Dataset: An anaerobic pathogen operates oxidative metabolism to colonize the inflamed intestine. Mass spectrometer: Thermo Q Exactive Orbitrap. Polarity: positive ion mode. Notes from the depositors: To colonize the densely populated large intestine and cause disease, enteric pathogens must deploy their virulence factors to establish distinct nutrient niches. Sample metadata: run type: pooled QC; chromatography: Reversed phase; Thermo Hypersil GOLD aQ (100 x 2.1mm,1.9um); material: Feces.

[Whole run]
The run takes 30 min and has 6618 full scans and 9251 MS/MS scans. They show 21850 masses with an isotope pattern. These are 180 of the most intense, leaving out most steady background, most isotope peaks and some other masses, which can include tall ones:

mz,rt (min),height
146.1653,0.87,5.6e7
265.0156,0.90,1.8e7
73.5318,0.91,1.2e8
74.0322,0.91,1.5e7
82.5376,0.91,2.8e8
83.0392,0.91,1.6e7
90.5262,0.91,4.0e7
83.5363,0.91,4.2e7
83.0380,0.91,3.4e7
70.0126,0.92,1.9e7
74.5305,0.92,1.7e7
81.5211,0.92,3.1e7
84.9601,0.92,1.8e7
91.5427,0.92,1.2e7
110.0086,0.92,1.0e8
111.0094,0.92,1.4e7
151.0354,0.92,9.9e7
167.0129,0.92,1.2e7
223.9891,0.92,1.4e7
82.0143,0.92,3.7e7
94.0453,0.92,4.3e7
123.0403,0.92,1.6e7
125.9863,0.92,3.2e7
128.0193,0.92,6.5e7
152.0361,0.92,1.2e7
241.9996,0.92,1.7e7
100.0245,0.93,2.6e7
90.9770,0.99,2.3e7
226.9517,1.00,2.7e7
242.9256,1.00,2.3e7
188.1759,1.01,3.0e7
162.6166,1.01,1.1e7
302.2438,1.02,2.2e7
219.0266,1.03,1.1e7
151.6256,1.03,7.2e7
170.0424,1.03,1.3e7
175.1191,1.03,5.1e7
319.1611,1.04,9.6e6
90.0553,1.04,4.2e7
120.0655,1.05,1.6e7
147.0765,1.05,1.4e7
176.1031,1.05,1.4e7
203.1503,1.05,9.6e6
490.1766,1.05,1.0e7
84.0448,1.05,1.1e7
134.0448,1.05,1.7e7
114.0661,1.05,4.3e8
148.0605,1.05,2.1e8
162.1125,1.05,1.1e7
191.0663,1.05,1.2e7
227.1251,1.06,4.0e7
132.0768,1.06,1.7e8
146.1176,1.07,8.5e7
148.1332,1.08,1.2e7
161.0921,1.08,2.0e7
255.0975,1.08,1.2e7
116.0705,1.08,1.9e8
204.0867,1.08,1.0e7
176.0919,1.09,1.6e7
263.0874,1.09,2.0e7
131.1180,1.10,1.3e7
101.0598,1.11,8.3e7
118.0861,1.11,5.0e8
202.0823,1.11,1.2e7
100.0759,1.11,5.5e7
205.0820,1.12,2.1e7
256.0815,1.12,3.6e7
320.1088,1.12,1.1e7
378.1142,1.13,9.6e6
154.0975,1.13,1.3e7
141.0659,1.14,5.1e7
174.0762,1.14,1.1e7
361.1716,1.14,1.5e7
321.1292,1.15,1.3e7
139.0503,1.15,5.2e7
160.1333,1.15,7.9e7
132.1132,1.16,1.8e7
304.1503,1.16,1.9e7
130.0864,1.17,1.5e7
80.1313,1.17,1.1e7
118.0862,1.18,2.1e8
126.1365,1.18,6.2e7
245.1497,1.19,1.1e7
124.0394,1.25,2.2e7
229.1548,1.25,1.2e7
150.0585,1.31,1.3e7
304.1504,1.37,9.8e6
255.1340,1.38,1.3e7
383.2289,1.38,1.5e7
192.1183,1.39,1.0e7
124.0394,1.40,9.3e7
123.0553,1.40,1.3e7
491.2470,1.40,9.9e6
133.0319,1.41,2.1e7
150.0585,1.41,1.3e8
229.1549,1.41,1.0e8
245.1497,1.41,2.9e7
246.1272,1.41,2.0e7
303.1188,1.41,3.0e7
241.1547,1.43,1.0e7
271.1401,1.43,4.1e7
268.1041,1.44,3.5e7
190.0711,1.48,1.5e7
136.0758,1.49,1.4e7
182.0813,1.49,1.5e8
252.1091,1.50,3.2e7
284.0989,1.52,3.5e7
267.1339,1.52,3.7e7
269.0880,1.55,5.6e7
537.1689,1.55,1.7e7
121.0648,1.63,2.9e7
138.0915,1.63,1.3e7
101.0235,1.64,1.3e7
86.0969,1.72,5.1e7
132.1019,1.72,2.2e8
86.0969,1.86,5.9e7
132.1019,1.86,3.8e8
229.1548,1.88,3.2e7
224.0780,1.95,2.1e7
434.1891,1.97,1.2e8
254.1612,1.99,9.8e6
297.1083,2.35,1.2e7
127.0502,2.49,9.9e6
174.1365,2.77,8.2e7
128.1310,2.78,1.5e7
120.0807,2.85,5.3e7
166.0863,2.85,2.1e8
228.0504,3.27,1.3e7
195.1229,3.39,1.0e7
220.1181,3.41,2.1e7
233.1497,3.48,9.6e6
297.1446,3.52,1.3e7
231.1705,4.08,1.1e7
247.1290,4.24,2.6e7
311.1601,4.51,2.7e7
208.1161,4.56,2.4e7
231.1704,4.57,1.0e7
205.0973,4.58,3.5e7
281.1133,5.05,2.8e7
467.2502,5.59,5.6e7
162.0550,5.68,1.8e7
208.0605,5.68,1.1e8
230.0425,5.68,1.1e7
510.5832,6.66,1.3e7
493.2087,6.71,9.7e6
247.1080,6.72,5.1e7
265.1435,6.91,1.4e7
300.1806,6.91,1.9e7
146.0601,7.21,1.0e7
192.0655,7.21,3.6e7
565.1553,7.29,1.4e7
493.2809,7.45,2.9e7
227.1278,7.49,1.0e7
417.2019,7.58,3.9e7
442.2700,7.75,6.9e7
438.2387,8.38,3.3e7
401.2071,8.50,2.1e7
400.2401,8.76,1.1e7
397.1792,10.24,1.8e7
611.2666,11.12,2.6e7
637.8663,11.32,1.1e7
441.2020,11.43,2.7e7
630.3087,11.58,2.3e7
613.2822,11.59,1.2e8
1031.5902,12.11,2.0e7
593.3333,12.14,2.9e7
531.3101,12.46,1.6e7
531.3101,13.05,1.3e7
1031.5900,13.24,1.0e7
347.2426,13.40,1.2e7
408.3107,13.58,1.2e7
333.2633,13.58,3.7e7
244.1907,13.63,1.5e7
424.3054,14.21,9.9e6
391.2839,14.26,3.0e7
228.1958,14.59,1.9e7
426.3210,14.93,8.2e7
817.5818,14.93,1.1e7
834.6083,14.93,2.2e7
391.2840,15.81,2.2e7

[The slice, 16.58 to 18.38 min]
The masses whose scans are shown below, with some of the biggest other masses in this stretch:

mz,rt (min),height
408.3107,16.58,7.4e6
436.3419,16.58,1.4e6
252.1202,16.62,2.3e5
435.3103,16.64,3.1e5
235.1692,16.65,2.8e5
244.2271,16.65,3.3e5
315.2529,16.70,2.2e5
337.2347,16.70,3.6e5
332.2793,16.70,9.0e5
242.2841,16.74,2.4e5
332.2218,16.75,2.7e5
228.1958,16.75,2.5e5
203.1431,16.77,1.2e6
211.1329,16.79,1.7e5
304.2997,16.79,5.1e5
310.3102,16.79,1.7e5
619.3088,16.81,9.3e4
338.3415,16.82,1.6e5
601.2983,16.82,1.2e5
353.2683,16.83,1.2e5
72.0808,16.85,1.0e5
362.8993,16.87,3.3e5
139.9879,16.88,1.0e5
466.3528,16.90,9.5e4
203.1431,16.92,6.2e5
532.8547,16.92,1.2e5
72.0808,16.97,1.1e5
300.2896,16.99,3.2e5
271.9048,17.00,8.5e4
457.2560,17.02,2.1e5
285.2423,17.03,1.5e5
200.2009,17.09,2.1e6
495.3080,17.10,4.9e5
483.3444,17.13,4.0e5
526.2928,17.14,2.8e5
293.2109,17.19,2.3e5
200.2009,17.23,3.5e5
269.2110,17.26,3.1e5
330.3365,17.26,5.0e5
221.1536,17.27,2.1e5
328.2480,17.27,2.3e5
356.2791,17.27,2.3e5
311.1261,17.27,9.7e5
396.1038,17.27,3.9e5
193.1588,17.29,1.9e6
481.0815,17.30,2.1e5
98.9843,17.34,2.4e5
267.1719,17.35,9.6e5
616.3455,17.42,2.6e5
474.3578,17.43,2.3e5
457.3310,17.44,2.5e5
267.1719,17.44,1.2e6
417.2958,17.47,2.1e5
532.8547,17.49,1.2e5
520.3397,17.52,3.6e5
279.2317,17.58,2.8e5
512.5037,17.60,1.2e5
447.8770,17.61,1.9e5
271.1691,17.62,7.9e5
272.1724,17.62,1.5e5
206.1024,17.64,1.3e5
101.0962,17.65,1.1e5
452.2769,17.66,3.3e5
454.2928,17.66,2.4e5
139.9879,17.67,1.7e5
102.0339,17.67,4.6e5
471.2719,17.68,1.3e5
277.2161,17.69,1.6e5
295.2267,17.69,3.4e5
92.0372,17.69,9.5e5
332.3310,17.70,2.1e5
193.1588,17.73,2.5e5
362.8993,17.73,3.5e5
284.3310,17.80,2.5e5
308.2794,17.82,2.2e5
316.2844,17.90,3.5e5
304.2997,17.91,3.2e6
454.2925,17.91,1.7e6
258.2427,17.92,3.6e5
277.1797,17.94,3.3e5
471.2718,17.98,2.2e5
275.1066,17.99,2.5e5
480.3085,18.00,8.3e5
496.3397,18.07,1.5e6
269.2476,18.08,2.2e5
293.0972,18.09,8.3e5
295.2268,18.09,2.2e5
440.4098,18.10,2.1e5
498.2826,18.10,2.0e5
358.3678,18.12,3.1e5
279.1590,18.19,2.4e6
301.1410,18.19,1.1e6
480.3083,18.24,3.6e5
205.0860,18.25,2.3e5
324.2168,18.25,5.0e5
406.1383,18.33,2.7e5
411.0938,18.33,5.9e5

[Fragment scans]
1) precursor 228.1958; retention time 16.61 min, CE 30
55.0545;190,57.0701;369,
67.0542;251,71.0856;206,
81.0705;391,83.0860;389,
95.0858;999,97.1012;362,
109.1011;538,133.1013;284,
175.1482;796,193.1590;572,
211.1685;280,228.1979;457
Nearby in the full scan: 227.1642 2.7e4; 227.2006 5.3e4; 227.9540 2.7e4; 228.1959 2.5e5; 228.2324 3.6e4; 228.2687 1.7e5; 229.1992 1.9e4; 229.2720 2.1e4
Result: Ion formula C13H26NO2+; adduct and structure open. Confidence 1.00.
Peaks:
55.0545 C4H7+
57.0701 C4H9+
67.0542 C5H7+
71.0856 C5H11+
81.0705 C6H9+
83.0860 C6H11+
95.0858 C7H11+
97.1012 C7H13+
109.1011 C8H13+
133.1013 C10H13+
175.1482 C13H19+ (2 H2O + NH3 lost)
193.1590 C13H21O+ (H2O + NH3 lost)
211.1685 C13H23O2+ (NH3 lost)
228.1979 C13H26NO2+ precursor

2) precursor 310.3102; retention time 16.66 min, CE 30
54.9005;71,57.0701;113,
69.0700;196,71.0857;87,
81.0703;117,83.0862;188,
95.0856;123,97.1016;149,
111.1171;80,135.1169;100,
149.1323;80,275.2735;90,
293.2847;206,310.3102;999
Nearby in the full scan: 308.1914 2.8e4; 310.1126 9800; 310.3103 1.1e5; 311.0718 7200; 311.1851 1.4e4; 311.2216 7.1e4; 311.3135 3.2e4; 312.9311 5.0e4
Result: Ion formula C20H40NO+; adduct and structure open. Confidence 1.00.
Peaks:
57.0701 C4H9+
69.0700 C5H9+
71.0857 C5H11+
81.0703 C6H9+
83.0862 C6H11+
95.0856 C7H11+
97.1016 C7H13+
111.1171 C8H15+
135.1169 C10H15+
149.1323 C11H17+
275.2735 C20H35+ (H2O + NH3 lost)
293.2847 C20H37O+ (NH3 lost)
310.3102 C20H40NO+ precursor

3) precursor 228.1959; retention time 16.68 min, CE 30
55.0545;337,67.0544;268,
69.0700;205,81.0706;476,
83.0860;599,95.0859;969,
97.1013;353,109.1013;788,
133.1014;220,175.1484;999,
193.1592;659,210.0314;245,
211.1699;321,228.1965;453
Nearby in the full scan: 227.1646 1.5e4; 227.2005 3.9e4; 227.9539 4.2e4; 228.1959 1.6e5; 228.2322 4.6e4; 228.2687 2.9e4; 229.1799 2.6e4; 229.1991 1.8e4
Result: Ion formula C13H26NO2+; adduct and structure open. Confidence 1.00.
Peaks:
55.0545 C4H7+
67.0544 C5H7+
69.0700 C5H9+
81.0706 C6H9+
83.0860 C6H11+
95.0859 C7H11+
97.1013 C7H13+
109.1013 C8H13+
133.1014 C10H13+
175.1484 C13H19+ (2 H2O + NH3 lost)
193.1592 C13H21O+ (H2O + NH3 lost)
211.1699 C13H23O2+ (NH3 lost)
228.1965 C13H26NO2+ precursor

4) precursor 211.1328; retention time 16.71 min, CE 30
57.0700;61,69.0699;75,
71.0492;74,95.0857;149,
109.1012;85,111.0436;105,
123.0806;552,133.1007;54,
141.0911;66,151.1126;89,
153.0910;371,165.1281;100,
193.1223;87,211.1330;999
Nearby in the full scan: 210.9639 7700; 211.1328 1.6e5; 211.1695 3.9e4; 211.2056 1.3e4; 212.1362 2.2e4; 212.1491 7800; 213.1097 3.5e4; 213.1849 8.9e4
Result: Ion formula C12H19O3+; adduct and structure open. Confidence 1.00.
Peaks:
57.0700 C4H9+
69.0699 C5H9+
71.0492 C4H7O+
95.0857 C7H11+
109.1012 C8H13+
111.0436 C6H7O2+
123.0806 C8H11O+ (C4H8O2 lost)
133.1007 C10H13+ (C2H6O3 lost)
141.0911 C8H13O2+ (C4H6O lost)
151.1126 C10H15O+ (C2H4O2 lost)
153.0910 C9H13O2+ (C3H6O lost)
165.1281 C11H17O+ (CH2O2 lost)
193.1223 C12H17O2+ (H2O lost)
211.1330 C12H19O3+ precursor

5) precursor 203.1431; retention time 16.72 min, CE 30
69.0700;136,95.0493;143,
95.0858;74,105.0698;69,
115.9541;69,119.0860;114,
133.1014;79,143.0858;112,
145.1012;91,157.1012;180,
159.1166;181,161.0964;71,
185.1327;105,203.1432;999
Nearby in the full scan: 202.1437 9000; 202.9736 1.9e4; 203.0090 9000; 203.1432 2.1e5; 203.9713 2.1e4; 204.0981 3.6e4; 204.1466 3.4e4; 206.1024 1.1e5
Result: Ion formula C14H19O+; adduct and structure open. Confidence 1.00.
Peaks:
69.0700 C5H9+
95.0493 C6H7O+
95.0858 C7H11+
105.0698 C8H9+ (C6H10O lost)
119.0860 C9H11+ (C5H8O lost)
133.1014 C10H13+ (C4H6O lost)
143.0858 C11H11+ (C3H8O lost)
145.1012 C11H13+ (C3H6O lost)
157.1012 C12H13+ (C2H6O lost)
159.1166 C12H15+ (C2H4O lost)
161.0964 C11H13O+ (C3H6 lost)
185.1327 C14H17+ (H2O lost)
203.1432 C14H19O+ precursor

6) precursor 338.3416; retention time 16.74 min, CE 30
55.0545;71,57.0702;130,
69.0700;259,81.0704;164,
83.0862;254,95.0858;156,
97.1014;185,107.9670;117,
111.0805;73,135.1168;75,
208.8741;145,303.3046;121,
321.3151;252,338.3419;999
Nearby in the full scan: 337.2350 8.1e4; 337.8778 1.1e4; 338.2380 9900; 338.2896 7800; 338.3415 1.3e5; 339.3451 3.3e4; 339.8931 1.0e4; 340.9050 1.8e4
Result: Ion formula C22H44NO+; adduct and structure open. Confidence 1.00.
Peaks:
55.0545 C4H7+
57.0702 C4H9+
69.0700 C5H9+
81.0704 C6H9+
83.0862 C6H11+
95.0858 C7H11+
97.1014 C7H13+
111.0805 C7H11O+
135.1168 C10H15+
303.3046 C22H39+ (H2O + NH3 lost)
321.3151 C22H41O+ (NH3 lost)
338.3419 C22H44NO+ precursor

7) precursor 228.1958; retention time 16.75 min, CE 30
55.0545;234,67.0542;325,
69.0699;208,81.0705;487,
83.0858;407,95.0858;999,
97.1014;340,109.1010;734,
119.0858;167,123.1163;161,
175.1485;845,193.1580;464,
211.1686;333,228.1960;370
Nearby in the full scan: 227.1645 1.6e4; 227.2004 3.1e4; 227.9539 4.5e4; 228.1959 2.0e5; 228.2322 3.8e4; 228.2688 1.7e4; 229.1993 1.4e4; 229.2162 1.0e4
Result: Ion formula C13H26NO2+; adduct and structure open. Confidence 1.00.
Peaks:
55.0545 C4H7+
67.0542 C5H7+
69.0699 C5H9+
81.0705 C6H9+
83.0858 C6H11+
95.0858 C7H11+
97.1014 C7H13+
109.1010 C8H13+
119.0858 C9H11+
123.1163 C9H15+
175.1485 C13H19+ (2 H2O + NH3 lost)
193.1580 C13H21O+ (H2O + NH3 lost)
211.1686 C13H23O2+ (NH3 lost)
228.1960 C13H26NO2+ precursor

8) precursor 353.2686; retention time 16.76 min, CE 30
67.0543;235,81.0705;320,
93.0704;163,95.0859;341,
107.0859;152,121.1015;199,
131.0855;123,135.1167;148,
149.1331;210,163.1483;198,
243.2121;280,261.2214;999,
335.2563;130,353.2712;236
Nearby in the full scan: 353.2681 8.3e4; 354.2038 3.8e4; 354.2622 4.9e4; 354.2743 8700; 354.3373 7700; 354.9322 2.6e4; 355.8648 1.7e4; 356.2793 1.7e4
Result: Tentatively the lipid MG 18:3 (C21H36O4, [M+H]+). Confidence 0.58.
Peaks:
67.0543 C5H7+
81.0705 C6H9+
93.0704 C7H9+
95.0859 C7H11+
107.0859 C8H11+
121.1015 C9H13+
131.0855 C10H11+
135.1167 C10H15+
149.1331 C11H17+
163.1483 C12H19+
261.2214 C18H29O+ (C3H8O3 lost)
353.2712 C21H37O4+ precursor

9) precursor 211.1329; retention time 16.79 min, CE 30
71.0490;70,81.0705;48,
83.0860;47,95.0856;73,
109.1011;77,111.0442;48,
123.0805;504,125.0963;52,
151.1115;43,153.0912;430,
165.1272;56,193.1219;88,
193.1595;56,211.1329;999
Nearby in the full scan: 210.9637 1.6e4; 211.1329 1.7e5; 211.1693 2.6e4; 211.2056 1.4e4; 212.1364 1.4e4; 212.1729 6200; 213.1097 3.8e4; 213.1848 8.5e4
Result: Ion formula C12H19O3+; adduct and structure open. Confidence 1.00.
Peaks:
71.0490 C4H7O+
81.0705 C6H9+
83.0860 C6H11+
95.0856 C7H11+
109.1011 C8H13+
111.0442 C6H7O2+
123.0805 C8H11O+ (C4H8O2 lost)
125.0963 C8H13O+ (C4H6O2 lost)
151.1115 C10H15O+ (C2H4O2 lost)
153.0912 C9H13O2+ (C3H6O lost)
165.1272 C11H17O+ (CH2O2 lost)
193.1219 C12H17O2+ (H2O lost)
211.1329 C12H19O3+ precursor

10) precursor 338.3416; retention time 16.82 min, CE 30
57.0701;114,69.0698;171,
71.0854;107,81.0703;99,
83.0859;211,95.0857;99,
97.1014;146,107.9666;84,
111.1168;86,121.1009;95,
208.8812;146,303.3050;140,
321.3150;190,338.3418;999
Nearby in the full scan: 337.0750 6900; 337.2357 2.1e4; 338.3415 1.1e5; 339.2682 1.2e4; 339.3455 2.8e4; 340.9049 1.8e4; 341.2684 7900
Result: Ion formula C22H44NO+; adduct and structure open. Confidence 1.00.
Peaks:
57.0701 C4H9+
69.0698 C5H9+
71.0854 C5H11+
81.0703 C6H9+
83.0859 C6H11+
95.0857 C7H11+
97.1014 C7H13+
111.1168 C8H15+
121.1009 C9H13+
303.3050 C22H39+ (H2O + NH3 lost)
321.3150 C22H41O+ (NH3 lost)
338.3418 C22H44NO+ precursor

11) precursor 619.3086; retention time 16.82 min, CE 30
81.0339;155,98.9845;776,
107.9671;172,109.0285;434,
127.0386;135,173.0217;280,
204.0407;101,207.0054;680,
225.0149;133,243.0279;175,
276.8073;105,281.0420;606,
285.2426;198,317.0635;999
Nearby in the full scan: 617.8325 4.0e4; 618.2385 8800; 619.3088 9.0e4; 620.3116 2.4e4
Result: Low-mass fragments fit 127.0386 C6H7O3+, 109.0285 C6H5O2+, 81.0339 C5H5O+.

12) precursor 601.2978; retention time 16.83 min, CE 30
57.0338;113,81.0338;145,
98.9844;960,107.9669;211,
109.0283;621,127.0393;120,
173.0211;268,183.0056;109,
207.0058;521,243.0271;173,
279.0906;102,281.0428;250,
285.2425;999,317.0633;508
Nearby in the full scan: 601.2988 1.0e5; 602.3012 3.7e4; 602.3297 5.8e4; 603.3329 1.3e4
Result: Tentatively the lipid PI 17:0 (C26H49O13P, [M+H]+). Confidence 0.53.
Peaks:
57.0338 C3H5O+
81.0338 C5H5O+
98.9844 H4O4P+
109.0283 C6H5O2+
127.0393 C6H7O3+
173.0211 C3H10O6P+
183.0056 C4H8O6P+
207.0058 C6H8O6P+
243.0271 C6H12O8P+
281.0428 C9H14O8P+
285.2425 C17H33O3+
317.0633 C9H18O10P+

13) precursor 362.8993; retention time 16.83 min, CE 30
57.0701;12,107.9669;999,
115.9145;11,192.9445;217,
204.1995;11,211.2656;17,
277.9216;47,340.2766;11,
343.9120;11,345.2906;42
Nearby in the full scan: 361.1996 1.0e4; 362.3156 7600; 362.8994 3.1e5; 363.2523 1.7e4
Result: Reads as salt cluster ion (N4O12Na5+). Confidence 0.97.

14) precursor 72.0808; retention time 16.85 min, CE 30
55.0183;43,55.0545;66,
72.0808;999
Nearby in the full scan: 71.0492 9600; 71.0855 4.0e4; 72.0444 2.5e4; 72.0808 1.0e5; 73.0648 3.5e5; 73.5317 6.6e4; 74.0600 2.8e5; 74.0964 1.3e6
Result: Ion formula C4H10N+; adduct and structure open. A better scan would help confirm this. Confidence 0.98.
Peaks:
55.0545 C4H7+ (NH3 lost)
72.0808 C4H10N+ precursor

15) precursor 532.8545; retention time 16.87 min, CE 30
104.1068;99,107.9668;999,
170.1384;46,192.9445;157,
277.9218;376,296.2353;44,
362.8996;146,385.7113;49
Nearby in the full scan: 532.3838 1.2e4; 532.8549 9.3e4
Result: Likely inorganic or metal-containing ion. Confidence 0.80.

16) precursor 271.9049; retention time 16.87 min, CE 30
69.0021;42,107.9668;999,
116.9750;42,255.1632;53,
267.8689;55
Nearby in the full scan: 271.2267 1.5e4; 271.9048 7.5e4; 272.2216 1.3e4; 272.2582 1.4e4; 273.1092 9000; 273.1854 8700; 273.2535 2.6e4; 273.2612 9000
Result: Likely inorganic or metal-containing ion. Confidence 0.65.

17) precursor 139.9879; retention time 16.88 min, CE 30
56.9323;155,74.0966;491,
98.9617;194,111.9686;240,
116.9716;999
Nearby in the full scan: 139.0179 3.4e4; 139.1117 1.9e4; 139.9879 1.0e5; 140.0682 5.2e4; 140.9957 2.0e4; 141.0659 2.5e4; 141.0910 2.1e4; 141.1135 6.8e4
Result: Likely inorganic or metal-containing ion. Confidence 0.80.

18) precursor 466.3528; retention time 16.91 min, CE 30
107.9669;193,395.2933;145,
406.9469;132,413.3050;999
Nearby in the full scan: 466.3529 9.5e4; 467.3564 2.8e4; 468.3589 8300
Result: Likely formula C27H44O5 ([M+NH4]+, ion C27H48NO5+). Confidence 0.74.
Peaks:
413.3050 C27H41O3+ (2 H2O + NH3 lost)
Candidates for C27H44O5 [M+NH4]+, with the chance of each:
7beta,12alpha-Dihydroxy-3-oxo-5beta-cholestan-26-oic acid, CC(CCCC(C)C1CCC2C3C(O)CC4CC(=O)CCC4(C)C3CC(O)C12C)C(=O)O: 0.28
3alpha,12alpha-Dihydroxy-7-oxo-5beta-cholestan-26-oic acid, CC(CCCC(C)C1CCC2C3C(=O)CC4CC(O)CCC4(C)C3CC(O)C12C)C(=O)O: 0.05
C=CCC1C(O)C2C(CC(O)C3(C)C(C(C)CCC(=O)O)CCC23)C2(C)CCC(O)CC12: 0.04
3alpha,7alpha-Dihydroxy-12-oxo-5alpha-cholestan-26-oic acid, CC(CCCC(C)C1CCC2C3C(O)CC4CC(O)CCC4(C)C3CC(=O)C12C)C(=O)O: 0.03
none of these: 0.60

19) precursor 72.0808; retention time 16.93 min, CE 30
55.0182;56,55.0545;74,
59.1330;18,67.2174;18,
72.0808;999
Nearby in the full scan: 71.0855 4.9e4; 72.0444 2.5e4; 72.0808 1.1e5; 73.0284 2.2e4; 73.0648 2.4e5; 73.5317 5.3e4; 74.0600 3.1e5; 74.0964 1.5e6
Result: Ion formula C4H10N+; adduct and structure open. A better scan would help confirm this.

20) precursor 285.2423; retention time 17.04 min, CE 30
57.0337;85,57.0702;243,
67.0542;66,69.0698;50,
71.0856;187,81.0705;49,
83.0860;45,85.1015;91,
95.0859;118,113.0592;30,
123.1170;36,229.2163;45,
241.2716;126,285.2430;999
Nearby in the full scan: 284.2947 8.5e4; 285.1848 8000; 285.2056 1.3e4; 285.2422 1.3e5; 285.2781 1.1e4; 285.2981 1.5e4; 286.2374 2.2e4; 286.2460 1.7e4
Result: Tentatively the lipid MG 14:0 (C17H34O4, [M+H-H2O]+). Confidence 0.64.
Peaks:
57.0337 C3H5O+
57.0702 C4H9+
67.0542 C5H7+
69.0698 C5H9+
71.0856 C5H11+
81.0705 C6H9+
83.0860 C6H11+
85.1015 C6H13+
95.0859 C7H11+
113.0592 C6H9O2+
123.1170 C9H15+
229.2163 C14H29O2+ (C3H4O lost)
285.2430 C17H33O3+ precursor

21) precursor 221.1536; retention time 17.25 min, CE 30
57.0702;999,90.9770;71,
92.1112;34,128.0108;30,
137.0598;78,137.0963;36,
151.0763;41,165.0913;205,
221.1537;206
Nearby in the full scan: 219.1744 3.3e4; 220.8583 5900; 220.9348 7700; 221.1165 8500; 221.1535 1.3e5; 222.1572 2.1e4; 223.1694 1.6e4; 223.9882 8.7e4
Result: Likely 2,6-Di-tert-butyl-1,4-benzoquinone, CC(C)(C)C1=CC(=O)C=C(C(C)(C)C)C1=O (C14H20O2, [M+H]+). Confidence 0.81.
Peaks:
57.0702 C4H9+ (*C(C)(C)C)
137.0598 C8H9O2+ (C6H12 lost)
151.0763 C9H11O2+ (C5H10 lost)
165.0913 C10H13O2+ (*C1=CC(=O)C=C(C(C)(C)C)C1=O)
221.1537 C14H21O2+ precursor
Candidates for C14H20O2 [M+H]+, with the chance of each:
2,6-Di-tert-butyl-1,4-benzoquinone, CC(C)(C)C1=CC(=O)C=C(C(C)(C)C)C1=O: 0.81
CC(C)(C)C1=CC(=O)C(C(C)(C)C)=CC1=O: 0.08
none of these: 0.11

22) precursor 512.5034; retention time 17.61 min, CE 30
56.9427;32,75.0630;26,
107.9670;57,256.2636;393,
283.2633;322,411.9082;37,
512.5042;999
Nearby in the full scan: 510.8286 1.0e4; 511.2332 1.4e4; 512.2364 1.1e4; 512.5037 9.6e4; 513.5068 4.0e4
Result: Ion formula probably C32H66NO3+. Confidence 0.66.
Peaks:
256.2636 C16H34NO+
283.2633 C18H35O2+
512.5042 C32H66NO3+ precursor

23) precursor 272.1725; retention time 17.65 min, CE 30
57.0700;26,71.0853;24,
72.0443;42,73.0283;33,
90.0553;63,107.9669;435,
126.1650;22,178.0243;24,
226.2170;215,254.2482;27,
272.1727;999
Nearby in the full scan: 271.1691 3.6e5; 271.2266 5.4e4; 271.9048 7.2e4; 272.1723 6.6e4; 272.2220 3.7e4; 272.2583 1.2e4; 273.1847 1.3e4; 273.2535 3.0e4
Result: Low-mass fragments fit 72.0443 C3H6NO+, 71.0853 C5H11+, 57.0700 C4H9+. The spectrum may be mixed.

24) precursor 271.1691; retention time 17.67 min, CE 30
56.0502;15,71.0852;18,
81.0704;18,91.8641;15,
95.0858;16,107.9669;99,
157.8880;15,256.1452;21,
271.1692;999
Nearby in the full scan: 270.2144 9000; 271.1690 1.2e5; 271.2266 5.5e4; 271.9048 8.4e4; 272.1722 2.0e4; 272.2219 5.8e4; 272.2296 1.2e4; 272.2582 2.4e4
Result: Low-mass fragments fit 95.0858 C7H11+, 81.0704 C6H9+, 71.0852 C5H11+.

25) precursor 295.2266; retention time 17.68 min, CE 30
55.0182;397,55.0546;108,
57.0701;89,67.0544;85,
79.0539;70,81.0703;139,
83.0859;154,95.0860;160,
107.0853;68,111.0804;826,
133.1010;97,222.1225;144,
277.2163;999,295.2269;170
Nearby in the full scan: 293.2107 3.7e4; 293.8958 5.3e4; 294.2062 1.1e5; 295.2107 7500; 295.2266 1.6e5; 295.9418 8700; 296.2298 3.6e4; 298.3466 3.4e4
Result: Likely formula C18H30O3 ([M+H]+, ion C18H31O3+). Confidence 0.73.
Peaks:
55.0182 C3H3O+
55.0546 C4H7+
57.0701 C4H9+
67.0544 C5H7+
79.0539 C6H7+
81.0703 C6H9+
83.0859 C6H11+
95.0860 C7H11+
107.0853 C8H11+
111.0804 C7H11O+
133.1010 C10H13+
277.2163 C18H29O2+ (H2O lost)
295.2269 C18H31O3+ precursor

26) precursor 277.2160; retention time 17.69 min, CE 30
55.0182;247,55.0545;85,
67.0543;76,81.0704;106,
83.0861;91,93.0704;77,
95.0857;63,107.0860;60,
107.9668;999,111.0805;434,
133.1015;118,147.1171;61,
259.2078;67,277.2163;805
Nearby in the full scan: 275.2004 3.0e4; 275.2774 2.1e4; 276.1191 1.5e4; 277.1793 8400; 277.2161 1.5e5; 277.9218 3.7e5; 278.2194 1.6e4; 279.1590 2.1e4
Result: Appears at about the same time as scan 25, and together they fit one molecule, C18H30O3, as [M+H]+ there and [M+H-H2O]+ here. So this ion is probably C18H29O2+.

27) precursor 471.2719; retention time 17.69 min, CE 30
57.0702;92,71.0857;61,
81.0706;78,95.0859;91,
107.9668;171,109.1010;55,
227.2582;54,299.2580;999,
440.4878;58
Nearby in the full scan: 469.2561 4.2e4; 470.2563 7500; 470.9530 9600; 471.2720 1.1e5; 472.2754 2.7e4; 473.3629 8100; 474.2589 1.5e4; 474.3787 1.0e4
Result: Likely the lipid LPG 15:0 (C21H43O9P, [M+H]+). Confidence 0.79.
Peaks:
57.0702 C4H9+
71.0857 C5H11+
81.0706 C6H9+
95.0859 C7H11+
109.1010 C8H13+
299.2580 C18H35O3+

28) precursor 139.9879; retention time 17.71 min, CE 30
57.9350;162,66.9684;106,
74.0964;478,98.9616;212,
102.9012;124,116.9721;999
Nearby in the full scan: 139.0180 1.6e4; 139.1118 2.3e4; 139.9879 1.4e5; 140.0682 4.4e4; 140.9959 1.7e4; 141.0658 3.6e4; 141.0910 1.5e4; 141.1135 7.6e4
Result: Likely inorganic or metal-containing ion. A better scan would help confirm this. Confidence 0.78.

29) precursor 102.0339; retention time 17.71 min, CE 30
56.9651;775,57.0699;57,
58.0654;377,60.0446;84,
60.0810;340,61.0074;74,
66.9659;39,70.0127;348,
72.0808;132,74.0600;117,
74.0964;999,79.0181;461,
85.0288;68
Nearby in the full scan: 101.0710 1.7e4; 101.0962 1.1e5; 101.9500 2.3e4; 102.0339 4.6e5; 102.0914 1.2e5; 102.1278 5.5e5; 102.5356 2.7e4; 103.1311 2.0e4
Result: No annotation. The spectrum may be mixed.

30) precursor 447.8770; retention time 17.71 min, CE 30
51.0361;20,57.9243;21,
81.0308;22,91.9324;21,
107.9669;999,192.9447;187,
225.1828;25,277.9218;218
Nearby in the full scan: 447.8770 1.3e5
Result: Reads as salt cluster ion (N5O15Na6+). Confidence 0.84.

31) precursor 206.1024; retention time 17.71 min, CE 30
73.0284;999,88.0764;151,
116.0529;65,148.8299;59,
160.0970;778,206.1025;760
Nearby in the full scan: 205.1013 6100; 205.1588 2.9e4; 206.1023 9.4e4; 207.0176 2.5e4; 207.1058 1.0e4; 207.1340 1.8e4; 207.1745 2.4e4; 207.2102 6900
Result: Likely formula C8H15NO5 ([M+H]+, ion C8H16NO5+). Confidence 0.89.
Peaks:
73.0284 C3H5O2+
88.0764 C4H10NO+
160.0970 C7H14NO3+ (CH2O2 lost)
206.1025 C8H16NO5+ precursor
Candidates for C8H15NO5 [M+H]+, with the chance of each:
O=COCCN(CCO)CCOC=O (in silico): 0.12
none of these: 0.88

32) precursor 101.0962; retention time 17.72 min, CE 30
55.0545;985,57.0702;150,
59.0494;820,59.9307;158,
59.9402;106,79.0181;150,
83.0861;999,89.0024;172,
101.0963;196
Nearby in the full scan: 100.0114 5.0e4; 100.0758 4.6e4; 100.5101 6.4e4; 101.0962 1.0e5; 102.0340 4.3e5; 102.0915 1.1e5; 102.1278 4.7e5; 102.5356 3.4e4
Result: Likely formula C6H12O ([M+H]+, ion C6H13O+). Confidence 0.72. The spectrum may be mixed.
Peaks:
55.0545 C4H7+ (C2H6O lost)
57.0702 C4H9+ (C2H4O lost)
59.0494 C3H7O+ (C3H6 lost)
83.0861 C6H11+ (H2O lost)
101.0963 C6H13O+ precursor

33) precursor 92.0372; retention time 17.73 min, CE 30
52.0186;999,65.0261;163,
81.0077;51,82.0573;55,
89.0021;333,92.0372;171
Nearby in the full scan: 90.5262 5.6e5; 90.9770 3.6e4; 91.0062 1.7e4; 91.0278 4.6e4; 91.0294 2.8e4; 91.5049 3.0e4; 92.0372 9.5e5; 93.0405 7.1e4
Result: Precursor loses HCN to 65.0261. Low-mass fragments fit 52.0186 C3H2N+.

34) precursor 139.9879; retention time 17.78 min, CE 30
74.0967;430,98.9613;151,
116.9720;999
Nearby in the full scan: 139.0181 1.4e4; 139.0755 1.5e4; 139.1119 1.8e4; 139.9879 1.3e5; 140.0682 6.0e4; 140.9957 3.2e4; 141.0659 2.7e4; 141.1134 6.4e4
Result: Likely inorganic or metal-containing ion. Confidence 0.80.

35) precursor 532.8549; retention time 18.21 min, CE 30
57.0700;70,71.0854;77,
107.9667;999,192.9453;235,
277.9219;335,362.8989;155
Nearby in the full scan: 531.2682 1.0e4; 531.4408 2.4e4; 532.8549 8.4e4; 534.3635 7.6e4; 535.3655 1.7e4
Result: Likely inorganic or metal-containing ion. Confidence 0.80.

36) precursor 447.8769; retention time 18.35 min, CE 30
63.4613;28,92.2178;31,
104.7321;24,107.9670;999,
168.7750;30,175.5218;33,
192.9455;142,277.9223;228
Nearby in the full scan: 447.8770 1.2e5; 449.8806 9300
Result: Reads as salt cluster ion (N5O15Na6+). Confidence 0.84.

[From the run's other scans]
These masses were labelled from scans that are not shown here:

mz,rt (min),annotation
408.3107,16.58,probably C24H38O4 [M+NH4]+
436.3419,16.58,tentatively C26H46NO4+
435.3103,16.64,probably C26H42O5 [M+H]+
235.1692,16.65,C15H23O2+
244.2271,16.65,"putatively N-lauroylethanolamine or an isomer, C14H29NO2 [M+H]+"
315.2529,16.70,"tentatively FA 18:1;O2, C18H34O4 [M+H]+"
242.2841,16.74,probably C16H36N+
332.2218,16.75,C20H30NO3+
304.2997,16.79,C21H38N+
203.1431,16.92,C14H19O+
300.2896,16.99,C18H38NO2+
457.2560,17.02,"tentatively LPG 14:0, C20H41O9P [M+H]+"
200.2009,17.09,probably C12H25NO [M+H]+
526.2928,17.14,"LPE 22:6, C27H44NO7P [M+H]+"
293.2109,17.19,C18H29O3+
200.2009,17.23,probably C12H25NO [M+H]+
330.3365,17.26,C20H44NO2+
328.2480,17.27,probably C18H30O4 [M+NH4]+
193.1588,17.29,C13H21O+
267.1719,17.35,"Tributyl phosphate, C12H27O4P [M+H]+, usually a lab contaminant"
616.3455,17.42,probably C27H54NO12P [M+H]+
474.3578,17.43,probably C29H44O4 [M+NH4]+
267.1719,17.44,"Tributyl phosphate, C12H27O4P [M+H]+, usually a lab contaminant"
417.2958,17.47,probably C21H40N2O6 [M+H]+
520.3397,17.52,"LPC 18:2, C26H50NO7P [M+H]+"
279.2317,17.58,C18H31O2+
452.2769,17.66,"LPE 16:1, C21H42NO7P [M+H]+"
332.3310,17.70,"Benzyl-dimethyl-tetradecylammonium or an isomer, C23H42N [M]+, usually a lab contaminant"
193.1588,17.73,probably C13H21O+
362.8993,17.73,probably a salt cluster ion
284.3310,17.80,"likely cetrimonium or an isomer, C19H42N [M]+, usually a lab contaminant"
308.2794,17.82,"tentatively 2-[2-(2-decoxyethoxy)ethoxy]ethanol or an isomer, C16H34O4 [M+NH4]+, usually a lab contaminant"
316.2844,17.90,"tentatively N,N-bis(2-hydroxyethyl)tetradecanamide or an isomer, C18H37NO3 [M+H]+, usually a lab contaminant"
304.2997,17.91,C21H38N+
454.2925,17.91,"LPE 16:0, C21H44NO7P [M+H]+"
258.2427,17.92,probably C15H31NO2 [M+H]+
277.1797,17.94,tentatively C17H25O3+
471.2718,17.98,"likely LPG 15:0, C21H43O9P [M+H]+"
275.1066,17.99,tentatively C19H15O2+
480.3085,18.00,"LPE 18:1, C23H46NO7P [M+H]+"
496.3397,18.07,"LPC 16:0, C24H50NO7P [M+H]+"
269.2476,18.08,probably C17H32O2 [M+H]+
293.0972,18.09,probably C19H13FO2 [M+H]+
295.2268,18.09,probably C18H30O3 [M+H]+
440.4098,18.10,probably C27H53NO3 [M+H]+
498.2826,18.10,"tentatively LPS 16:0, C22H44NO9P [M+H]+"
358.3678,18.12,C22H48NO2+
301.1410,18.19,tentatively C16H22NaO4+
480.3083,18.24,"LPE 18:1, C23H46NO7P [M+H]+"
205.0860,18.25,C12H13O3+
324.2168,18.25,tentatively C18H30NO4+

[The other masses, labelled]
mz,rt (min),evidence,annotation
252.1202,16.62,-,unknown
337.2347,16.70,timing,probably [M+Na]+ of the molecule that gives 315.2529 (tentatively FA 18:1;O2)
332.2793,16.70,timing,probably [M+NH4]+ of the molecule that gives 315.2529 (tentatively FA 18:1;O2)
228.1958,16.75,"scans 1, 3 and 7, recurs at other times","C13H26NO2+ (perhaps background, or a peak's tail)"
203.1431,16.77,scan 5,C14H19O+
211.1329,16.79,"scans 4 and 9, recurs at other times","C12H19O3+ (perhaps background, or a peak's tail)"
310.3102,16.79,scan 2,C20H40NO+
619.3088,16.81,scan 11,unknown
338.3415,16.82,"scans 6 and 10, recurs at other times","C22H44NO+ (perhaps background, or a peak's tail)"
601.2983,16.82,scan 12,"tentatively PI 17:0, C26H49O13P [M+H]+"
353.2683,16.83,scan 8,"tentatively MG 18:3, C21H36O4 [M+H]+"
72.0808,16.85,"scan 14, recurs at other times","probably C4H10N+ (perhaps background, or a peak's tail)"
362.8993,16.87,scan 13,probably a salt cluster ion
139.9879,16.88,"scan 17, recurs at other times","probably an inorganic or metal-containing ion (perhaps background, or a peak's tail)"
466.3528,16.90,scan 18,probably C27H44O5 [M+NH4]+
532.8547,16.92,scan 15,probably an inorganic or metal-containing ion
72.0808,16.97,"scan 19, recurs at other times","probably C4H10N+ (perhaps background, or a peak's tail)"
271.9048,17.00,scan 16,probably an inorganic or metal-containing ion
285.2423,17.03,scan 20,"tentatively MG 14:0, C17H34O4 [M+H-H2O]+"
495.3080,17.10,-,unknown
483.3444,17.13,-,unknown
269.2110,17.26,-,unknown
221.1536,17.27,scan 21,"likely 2,6-Di-tert-butyl-1,4-benzoquinone, C14H20O2 [M+H]+, usually a lab contaminant"
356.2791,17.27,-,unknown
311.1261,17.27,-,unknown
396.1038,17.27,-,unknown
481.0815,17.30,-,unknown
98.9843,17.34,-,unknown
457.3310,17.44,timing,probably [M+H]+ of the molecule that gives 474.3578 (C29H44O4)
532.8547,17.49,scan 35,probably an inorganic or metal-containing ion
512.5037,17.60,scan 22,tentatively C32H66NO3+
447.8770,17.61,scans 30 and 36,probably a salt cluster ion
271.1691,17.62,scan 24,unknown
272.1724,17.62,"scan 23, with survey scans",probably an isotope peak of 271.1691
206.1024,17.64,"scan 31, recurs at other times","probably C8H15NO5 [M+H]+ (perhaps background, or a peak's tail)"
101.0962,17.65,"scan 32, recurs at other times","probably C6H12O [M+H]+ (the spectrum may be mixed) (perhaps background, or a peak's tail)"
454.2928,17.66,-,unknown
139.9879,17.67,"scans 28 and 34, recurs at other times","probably an inorganic or metal-containing ion (perhaps background, or a peak's tail)"
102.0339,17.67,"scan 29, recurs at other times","unknown (perhaps background, or a peak's tail)"
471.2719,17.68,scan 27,"likely LPG 15:0, C21H43O9P [M+H]+"
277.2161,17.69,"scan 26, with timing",probably [M+H-H2O]+ of the molecule that gives 295.2267 (C18H30O3)
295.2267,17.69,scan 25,probably C18H30O3 [M+H]+
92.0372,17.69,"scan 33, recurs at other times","unknown (perhaps background, or a peak's tail)"
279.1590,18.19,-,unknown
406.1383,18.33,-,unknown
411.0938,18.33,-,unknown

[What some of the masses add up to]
- At 16.70 min, 3 masses probably come from one molecule, tentatively FA 18:1;O2 (C18H34O4): 315.2529 [M+H]+, 337.2347 [M+Na]+ and 332.2793 [M+NH4]+.
- At 17.43 min, 2 masses probably come from one molecule, C29H44O4: 474.3578 [M+NH4]+ and 457.3310 [M+H]+.
- At 17.69 min, 2 masses probably come from one molecule, C18H30O3: 295.2267 [M+H]+ and 277.2161 [M+H-H2O]+.